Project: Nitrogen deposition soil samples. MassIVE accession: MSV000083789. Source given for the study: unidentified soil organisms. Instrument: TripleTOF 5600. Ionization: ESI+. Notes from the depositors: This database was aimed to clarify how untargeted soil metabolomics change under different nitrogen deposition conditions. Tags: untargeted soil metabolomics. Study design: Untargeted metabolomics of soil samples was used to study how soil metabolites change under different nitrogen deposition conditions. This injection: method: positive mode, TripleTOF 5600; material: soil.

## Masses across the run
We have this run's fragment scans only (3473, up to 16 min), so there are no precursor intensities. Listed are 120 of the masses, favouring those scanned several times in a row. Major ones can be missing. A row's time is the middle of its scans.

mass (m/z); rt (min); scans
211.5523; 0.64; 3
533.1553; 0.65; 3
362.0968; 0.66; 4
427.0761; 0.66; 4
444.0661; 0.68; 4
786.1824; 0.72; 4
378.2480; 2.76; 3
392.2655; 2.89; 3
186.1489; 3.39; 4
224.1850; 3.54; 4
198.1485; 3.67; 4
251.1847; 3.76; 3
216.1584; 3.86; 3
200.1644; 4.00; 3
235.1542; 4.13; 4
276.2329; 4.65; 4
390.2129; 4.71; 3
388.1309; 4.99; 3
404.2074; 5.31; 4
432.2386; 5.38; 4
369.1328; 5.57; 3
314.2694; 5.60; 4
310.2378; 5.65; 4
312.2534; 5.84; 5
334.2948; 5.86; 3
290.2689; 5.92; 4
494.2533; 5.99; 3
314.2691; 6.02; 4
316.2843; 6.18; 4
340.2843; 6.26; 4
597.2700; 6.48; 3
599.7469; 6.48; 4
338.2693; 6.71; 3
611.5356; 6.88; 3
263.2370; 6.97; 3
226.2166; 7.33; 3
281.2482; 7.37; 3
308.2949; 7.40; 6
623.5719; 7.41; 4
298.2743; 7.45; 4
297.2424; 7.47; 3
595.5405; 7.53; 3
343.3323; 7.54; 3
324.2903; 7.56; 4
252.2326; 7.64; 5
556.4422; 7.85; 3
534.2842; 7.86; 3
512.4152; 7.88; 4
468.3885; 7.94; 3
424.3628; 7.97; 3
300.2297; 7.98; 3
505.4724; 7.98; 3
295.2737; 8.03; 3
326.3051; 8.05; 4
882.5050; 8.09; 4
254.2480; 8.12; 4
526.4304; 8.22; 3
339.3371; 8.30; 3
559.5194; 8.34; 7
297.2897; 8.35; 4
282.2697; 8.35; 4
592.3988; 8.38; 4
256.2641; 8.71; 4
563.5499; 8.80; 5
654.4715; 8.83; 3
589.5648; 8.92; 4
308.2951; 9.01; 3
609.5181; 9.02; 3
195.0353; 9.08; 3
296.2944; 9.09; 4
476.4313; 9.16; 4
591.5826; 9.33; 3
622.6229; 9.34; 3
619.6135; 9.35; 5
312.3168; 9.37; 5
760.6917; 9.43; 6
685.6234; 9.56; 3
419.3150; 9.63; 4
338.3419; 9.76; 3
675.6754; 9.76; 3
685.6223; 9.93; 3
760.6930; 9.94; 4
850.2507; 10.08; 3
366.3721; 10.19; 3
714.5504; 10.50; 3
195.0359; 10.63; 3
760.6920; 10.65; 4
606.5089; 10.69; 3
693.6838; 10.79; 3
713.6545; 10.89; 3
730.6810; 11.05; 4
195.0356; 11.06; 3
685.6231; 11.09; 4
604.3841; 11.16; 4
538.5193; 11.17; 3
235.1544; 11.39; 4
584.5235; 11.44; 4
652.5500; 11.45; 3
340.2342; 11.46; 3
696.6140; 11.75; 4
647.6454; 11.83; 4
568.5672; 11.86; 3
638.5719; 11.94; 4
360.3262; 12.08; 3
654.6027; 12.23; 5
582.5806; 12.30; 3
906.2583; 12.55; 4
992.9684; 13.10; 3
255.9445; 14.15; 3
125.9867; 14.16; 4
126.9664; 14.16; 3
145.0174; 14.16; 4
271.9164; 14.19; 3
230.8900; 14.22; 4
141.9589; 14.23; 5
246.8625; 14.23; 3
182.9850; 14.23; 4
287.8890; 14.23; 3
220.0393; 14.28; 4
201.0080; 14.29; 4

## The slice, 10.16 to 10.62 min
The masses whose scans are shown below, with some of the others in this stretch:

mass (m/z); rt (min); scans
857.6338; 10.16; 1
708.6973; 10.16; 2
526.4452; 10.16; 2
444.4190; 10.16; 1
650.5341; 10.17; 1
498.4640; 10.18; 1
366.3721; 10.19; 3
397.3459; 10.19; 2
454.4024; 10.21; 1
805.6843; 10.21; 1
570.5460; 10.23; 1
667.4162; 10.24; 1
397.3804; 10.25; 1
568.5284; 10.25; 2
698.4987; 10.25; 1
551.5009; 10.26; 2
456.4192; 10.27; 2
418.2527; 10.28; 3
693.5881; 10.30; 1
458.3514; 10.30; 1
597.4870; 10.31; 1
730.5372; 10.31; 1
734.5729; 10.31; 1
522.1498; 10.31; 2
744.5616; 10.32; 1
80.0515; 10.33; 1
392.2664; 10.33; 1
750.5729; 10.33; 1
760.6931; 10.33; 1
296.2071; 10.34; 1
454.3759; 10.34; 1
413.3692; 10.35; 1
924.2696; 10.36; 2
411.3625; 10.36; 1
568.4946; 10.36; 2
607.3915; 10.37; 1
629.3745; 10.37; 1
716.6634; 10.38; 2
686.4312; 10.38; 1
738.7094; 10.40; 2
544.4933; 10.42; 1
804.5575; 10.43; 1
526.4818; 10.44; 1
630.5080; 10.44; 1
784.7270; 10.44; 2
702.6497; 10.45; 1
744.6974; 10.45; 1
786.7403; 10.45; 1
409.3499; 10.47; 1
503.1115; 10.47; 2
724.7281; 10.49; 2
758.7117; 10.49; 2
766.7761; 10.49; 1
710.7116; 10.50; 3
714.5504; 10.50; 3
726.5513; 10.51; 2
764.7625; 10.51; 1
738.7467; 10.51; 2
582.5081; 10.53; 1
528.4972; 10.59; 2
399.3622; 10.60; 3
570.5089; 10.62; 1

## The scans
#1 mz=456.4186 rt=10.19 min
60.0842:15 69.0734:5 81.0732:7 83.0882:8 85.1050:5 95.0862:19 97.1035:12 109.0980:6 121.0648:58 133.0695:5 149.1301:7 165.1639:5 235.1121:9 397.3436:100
Ion formula probably C31H54NO+. A better scan would help confirm this.

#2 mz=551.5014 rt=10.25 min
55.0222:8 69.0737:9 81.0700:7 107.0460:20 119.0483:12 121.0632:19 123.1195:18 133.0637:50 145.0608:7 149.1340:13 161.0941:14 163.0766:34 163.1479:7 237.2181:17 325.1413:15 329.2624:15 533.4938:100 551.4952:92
Losses from the precursor: H2O to 533.4938. By mass alone: 163.1479 C12H19+, 81.0700 C6H9+.

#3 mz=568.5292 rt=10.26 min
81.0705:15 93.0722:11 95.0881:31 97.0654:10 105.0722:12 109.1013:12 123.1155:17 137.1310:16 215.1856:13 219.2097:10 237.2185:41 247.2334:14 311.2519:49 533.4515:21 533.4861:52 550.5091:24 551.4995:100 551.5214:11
Ion formula probably C35H70NO4+. A better scan would help confirm this.

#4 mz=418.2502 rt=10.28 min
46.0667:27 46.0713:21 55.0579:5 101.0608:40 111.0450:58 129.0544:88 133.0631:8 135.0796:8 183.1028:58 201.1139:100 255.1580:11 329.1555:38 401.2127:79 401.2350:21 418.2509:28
By mass alone: 111.0450 C6H7O2+, 101.0608 C5H9O2+.

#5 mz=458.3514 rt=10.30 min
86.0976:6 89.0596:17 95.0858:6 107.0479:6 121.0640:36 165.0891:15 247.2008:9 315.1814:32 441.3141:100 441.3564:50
By mass alone: 95.0858 C7H11+, 89.0596 C4H9O2+, 86.0976 C5H12N+. Commonly read as 89.0596 (polyethylene glycol unit), though other structures fit.

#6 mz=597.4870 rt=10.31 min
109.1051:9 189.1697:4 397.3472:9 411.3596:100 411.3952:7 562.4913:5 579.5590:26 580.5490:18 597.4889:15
Ion formula probably C39H65O4+. Another ion of the same compound would help confirm this. Estimated probability 0.54.
Fragment ions: 397.3472: C28H45O+; 411.3596: C29H47O+ (C10H18O3 lost); 597.4889: C39H65O4+ (precursor)

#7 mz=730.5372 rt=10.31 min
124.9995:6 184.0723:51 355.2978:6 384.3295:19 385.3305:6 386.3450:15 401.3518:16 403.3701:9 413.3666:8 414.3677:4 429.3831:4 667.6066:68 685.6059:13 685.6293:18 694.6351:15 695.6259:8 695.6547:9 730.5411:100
Lipid: PC 32:2 (C40H76NO8P, [M+H]+).
Fragment ions: 124.9995: C2H6O4P+; 184.0723: C5H15NO4P+; 355.2978: C25H39O+; 413.3666: C28H47NO+•; 730.5411: C40H77NO8P+ (precursor)

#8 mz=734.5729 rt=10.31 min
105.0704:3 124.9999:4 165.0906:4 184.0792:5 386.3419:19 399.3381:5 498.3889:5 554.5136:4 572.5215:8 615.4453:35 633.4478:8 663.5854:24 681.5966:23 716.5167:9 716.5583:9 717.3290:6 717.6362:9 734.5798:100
Losses from the precursor: C6H10O5 to 572.5215. By mass alone: 105.0704 C8H9+.

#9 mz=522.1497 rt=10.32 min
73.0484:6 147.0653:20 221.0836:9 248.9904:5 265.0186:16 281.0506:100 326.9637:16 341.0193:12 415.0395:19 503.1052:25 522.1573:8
Likely siloxane background ion. Estimated probability 0.95.

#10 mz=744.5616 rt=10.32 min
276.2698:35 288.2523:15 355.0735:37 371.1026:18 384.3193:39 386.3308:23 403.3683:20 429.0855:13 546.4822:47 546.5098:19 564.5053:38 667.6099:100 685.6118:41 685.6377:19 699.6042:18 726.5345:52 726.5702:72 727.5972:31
Ion formula probably C41H78NO10+.

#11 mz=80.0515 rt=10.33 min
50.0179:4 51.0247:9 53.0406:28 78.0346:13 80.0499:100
The ion is C5H6N+.

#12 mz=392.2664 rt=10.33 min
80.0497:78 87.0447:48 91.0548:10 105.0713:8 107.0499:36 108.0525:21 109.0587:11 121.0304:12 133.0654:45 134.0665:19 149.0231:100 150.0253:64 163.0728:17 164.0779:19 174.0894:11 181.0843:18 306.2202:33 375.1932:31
By mass alone: 107.0499 C7H7O+, 91.0548 C7H7+, 87.0447 C4H7O2+, 80.0497 C5H6N+.

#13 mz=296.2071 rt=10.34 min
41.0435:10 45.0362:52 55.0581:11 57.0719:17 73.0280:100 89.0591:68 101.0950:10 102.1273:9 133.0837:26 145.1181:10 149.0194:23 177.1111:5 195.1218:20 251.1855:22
Losses from the precursor: CH3NO to 251.1855. By mass alone: 102.1273 C6H16N+, 89.0591 C4H9O2+, 73.0280 C3H5O2+. Commonly read as 89.0591 (polyethylene glycol unit), though other structures fit.

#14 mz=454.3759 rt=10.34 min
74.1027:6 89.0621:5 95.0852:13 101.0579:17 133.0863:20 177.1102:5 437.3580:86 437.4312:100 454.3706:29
By mass alone: 133.0863 C6H13O3+, 95.0852 C7H11+. Commonly read as 133.0863 (polyethylene glycol unit), though other structures fit.

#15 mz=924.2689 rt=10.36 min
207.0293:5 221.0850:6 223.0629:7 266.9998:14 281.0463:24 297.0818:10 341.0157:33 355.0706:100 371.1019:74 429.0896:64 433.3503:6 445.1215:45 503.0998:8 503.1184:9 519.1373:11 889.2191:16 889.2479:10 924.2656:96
Likely siloxane background ion. Estimated probability 0.95.

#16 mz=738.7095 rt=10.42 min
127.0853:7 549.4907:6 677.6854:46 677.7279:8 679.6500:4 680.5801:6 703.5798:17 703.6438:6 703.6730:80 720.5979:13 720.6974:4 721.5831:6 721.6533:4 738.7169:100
Losses from the precursor: H2O + NH3 to 703.6730. Formula candidates: C50H92NO2+ 0.70. Under C50H92NO2+: fragment formulas: 720.6974 C50H90NO+, 703.6730 C50H87O+.

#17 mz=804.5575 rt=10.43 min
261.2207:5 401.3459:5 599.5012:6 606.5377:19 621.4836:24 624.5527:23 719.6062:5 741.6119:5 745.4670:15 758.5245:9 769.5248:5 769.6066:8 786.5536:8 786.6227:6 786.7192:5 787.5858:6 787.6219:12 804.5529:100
Ion formula probably C46H79NO8P+. A better scan would help confirm this.

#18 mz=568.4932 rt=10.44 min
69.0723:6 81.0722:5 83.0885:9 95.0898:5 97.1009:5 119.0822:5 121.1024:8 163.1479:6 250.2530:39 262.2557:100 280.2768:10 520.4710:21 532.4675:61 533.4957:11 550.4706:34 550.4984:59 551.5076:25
Ion formula probably C34H66NO5+. A better scan would help confirm this. Much of the strong signal is not assigned to this ion.

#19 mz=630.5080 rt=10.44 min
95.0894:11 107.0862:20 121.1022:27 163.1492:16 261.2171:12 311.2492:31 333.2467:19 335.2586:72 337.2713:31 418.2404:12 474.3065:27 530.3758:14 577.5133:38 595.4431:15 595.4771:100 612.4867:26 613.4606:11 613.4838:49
diacylglycerol; DG 36:6; C39H64O5; [M+NH4]+.
Fragment ions: 107.0862: C8H11+; 121.1022: C9H13+; 163.1492: C12H19+; 333.2467: C24H31N+•; 335.2586: C21H35O3+; 613.4838: C39H65O5+ (NH3 lost)

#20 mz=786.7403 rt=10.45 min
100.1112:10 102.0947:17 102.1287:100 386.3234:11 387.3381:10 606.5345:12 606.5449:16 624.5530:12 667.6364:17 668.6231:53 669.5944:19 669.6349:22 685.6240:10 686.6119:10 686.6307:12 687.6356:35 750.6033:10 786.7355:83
By mass alone: 102.1287 C6H16N+, 100.1112 C6H14N+.

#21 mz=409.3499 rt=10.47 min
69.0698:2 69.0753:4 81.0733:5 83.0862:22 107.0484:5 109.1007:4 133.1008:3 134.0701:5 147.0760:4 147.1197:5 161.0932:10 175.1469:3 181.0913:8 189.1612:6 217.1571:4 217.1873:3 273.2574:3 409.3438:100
By mass alone: 147.0760 C5H11N2O3+, 133.1008 C10H13+, 109.1007 C8H13+, 83.0862 C6H11+, 69.0698 C5H9+.

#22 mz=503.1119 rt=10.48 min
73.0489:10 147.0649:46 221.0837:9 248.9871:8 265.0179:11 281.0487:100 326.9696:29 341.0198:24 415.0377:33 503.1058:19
Likely siloxane background ion. Estimated probability 0.95.

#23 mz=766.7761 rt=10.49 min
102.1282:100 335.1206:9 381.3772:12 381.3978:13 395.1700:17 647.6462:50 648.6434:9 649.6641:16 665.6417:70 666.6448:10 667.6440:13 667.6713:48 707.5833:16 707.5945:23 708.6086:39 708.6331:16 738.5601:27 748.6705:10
By mass alone: 102.1282 C6H16N+.

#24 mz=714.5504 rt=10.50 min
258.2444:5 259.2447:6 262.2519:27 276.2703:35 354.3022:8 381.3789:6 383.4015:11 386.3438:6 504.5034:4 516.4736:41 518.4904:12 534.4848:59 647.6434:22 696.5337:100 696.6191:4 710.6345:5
The ion is C40H76NO9+. Estimated probability 0.99. Likely class: Sphingolipids.
Fragment ions: 258.2444: C15H32NO2+; 262.2519: C18H32N+; 276.2703: C19H34N+; 354.3022: C21H40NO3+; 386.3438: C26H44NO+; 518.4904: C34H64NO2+ (C6H12O7 lost); 534.4848: C34H64NO3+ (C6H12O6 lost)

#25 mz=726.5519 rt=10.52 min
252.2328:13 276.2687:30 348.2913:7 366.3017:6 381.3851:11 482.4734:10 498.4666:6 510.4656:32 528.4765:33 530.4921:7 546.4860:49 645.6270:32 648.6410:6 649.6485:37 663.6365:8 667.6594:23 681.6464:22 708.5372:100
C41H76NO9+; most likely C41H75NO9 as [M+H]+. No structure assigned. Estimated probability 0.99.
Fragment ions: 252.2328: C16H30NO+; 276.2687: C19H34N+; 348.2913: C22H38NO2+; 366.3017: C22H40NO3+; 482.4734: C34H60N+; 498.4666: C34H60NO+; 528.4765: C35H62NO2+ (C6H14O7 lost); 530.4921: C35H64NO2+ (C6H12O7 lost); 708.5372: C41H74NO8+ (H2O lost)

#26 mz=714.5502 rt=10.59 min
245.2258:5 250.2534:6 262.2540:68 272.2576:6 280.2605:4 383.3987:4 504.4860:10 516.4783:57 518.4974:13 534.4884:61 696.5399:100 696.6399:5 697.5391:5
Tentatively the lipid HexCer 34:2;O3 (C40H75NO9, [M+H]+). Estimated probability 0.59.
Fragment ions: 245.2258: C18H29+; 250.2534: C17H32N+; 262.2540: C18H32N+; 272.2576: C16H34NO2+; 516.4783: C34H62NO2+ (C6H14O7 lost); 534.4884: C34H64NO3+ (C6H12O6 lost); 696.5399: C40H74NO8+ (H2O lost)

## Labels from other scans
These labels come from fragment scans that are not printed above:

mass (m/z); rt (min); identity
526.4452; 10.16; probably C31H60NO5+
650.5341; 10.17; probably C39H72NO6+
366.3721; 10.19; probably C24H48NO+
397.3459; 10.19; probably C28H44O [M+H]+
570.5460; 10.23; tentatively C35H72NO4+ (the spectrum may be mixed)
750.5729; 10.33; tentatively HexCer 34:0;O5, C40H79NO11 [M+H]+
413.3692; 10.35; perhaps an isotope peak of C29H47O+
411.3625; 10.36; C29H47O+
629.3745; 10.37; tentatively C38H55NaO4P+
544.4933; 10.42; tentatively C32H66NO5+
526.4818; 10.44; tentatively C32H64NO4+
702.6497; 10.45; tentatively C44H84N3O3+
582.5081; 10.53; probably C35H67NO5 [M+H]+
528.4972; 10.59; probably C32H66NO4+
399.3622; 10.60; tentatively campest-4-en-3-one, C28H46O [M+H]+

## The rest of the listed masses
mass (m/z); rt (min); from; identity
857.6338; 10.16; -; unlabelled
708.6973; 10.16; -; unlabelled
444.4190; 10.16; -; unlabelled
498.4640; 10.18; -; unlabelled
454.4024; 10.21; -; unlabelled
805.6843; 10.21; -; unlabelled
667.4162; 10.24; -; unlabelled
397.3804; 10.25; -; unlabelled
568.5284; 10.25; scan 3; tentatively C35H70NO4+
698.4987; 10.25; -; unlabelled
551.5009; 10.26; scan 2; unlabelled
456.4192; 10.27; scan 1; tentatively C31H54NO+
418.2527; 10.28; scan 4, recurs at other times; unlabelled (perhaps background, or a peak's tail)
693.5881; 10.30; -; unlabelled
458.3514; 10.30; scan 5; unlabelled
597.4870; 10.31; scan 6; tentatively C39H65O4+
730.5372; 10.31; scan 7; PC 32:2, C40H76NO8P [M+H]+
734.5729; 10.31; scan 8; unlabelled
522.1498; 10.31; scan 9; probably a siloxane background ion
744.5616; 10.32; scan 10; tentatively C41H78NO10+
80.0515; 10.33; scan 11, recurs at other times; probably C5H6N+ (perhaps background, or a peak's tail)
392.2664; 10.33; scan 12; unlabelled
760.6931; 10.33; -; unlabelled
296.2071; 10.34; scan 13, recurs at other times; unlabelled (perhaps background, or a peak's tail)
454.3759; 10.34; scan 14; unlabelled
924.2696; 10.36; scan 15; probably a siloxane background ion
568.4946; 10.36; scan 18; tentatively C34H66NO5+ (the spectrum may be mixed)
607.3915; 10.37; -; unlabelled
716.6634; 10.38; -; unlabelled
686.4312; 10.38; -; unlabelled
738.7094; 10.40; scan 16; unlabelled
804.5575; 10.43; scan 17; tentatively C46H79NO8P+
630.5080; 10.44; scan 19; DG 36:6, C39H64O5 [M+NH4]+
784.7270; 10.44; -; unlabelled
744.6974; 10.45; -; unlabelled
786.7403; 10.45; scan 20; unlabelled
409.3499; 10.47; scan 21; unlabelled
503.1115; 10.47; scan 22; probably a siloxane background ion
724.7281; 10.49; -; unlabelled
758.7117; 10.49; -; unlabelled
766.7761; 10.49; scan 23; unlabelled
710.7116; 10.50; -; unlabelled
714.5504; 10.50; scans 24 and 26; tentatively HexCer 34:2;O3, C40H75NO9 [M+H]+
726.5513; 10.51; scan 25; probably C41H75NO9 [M+H]+
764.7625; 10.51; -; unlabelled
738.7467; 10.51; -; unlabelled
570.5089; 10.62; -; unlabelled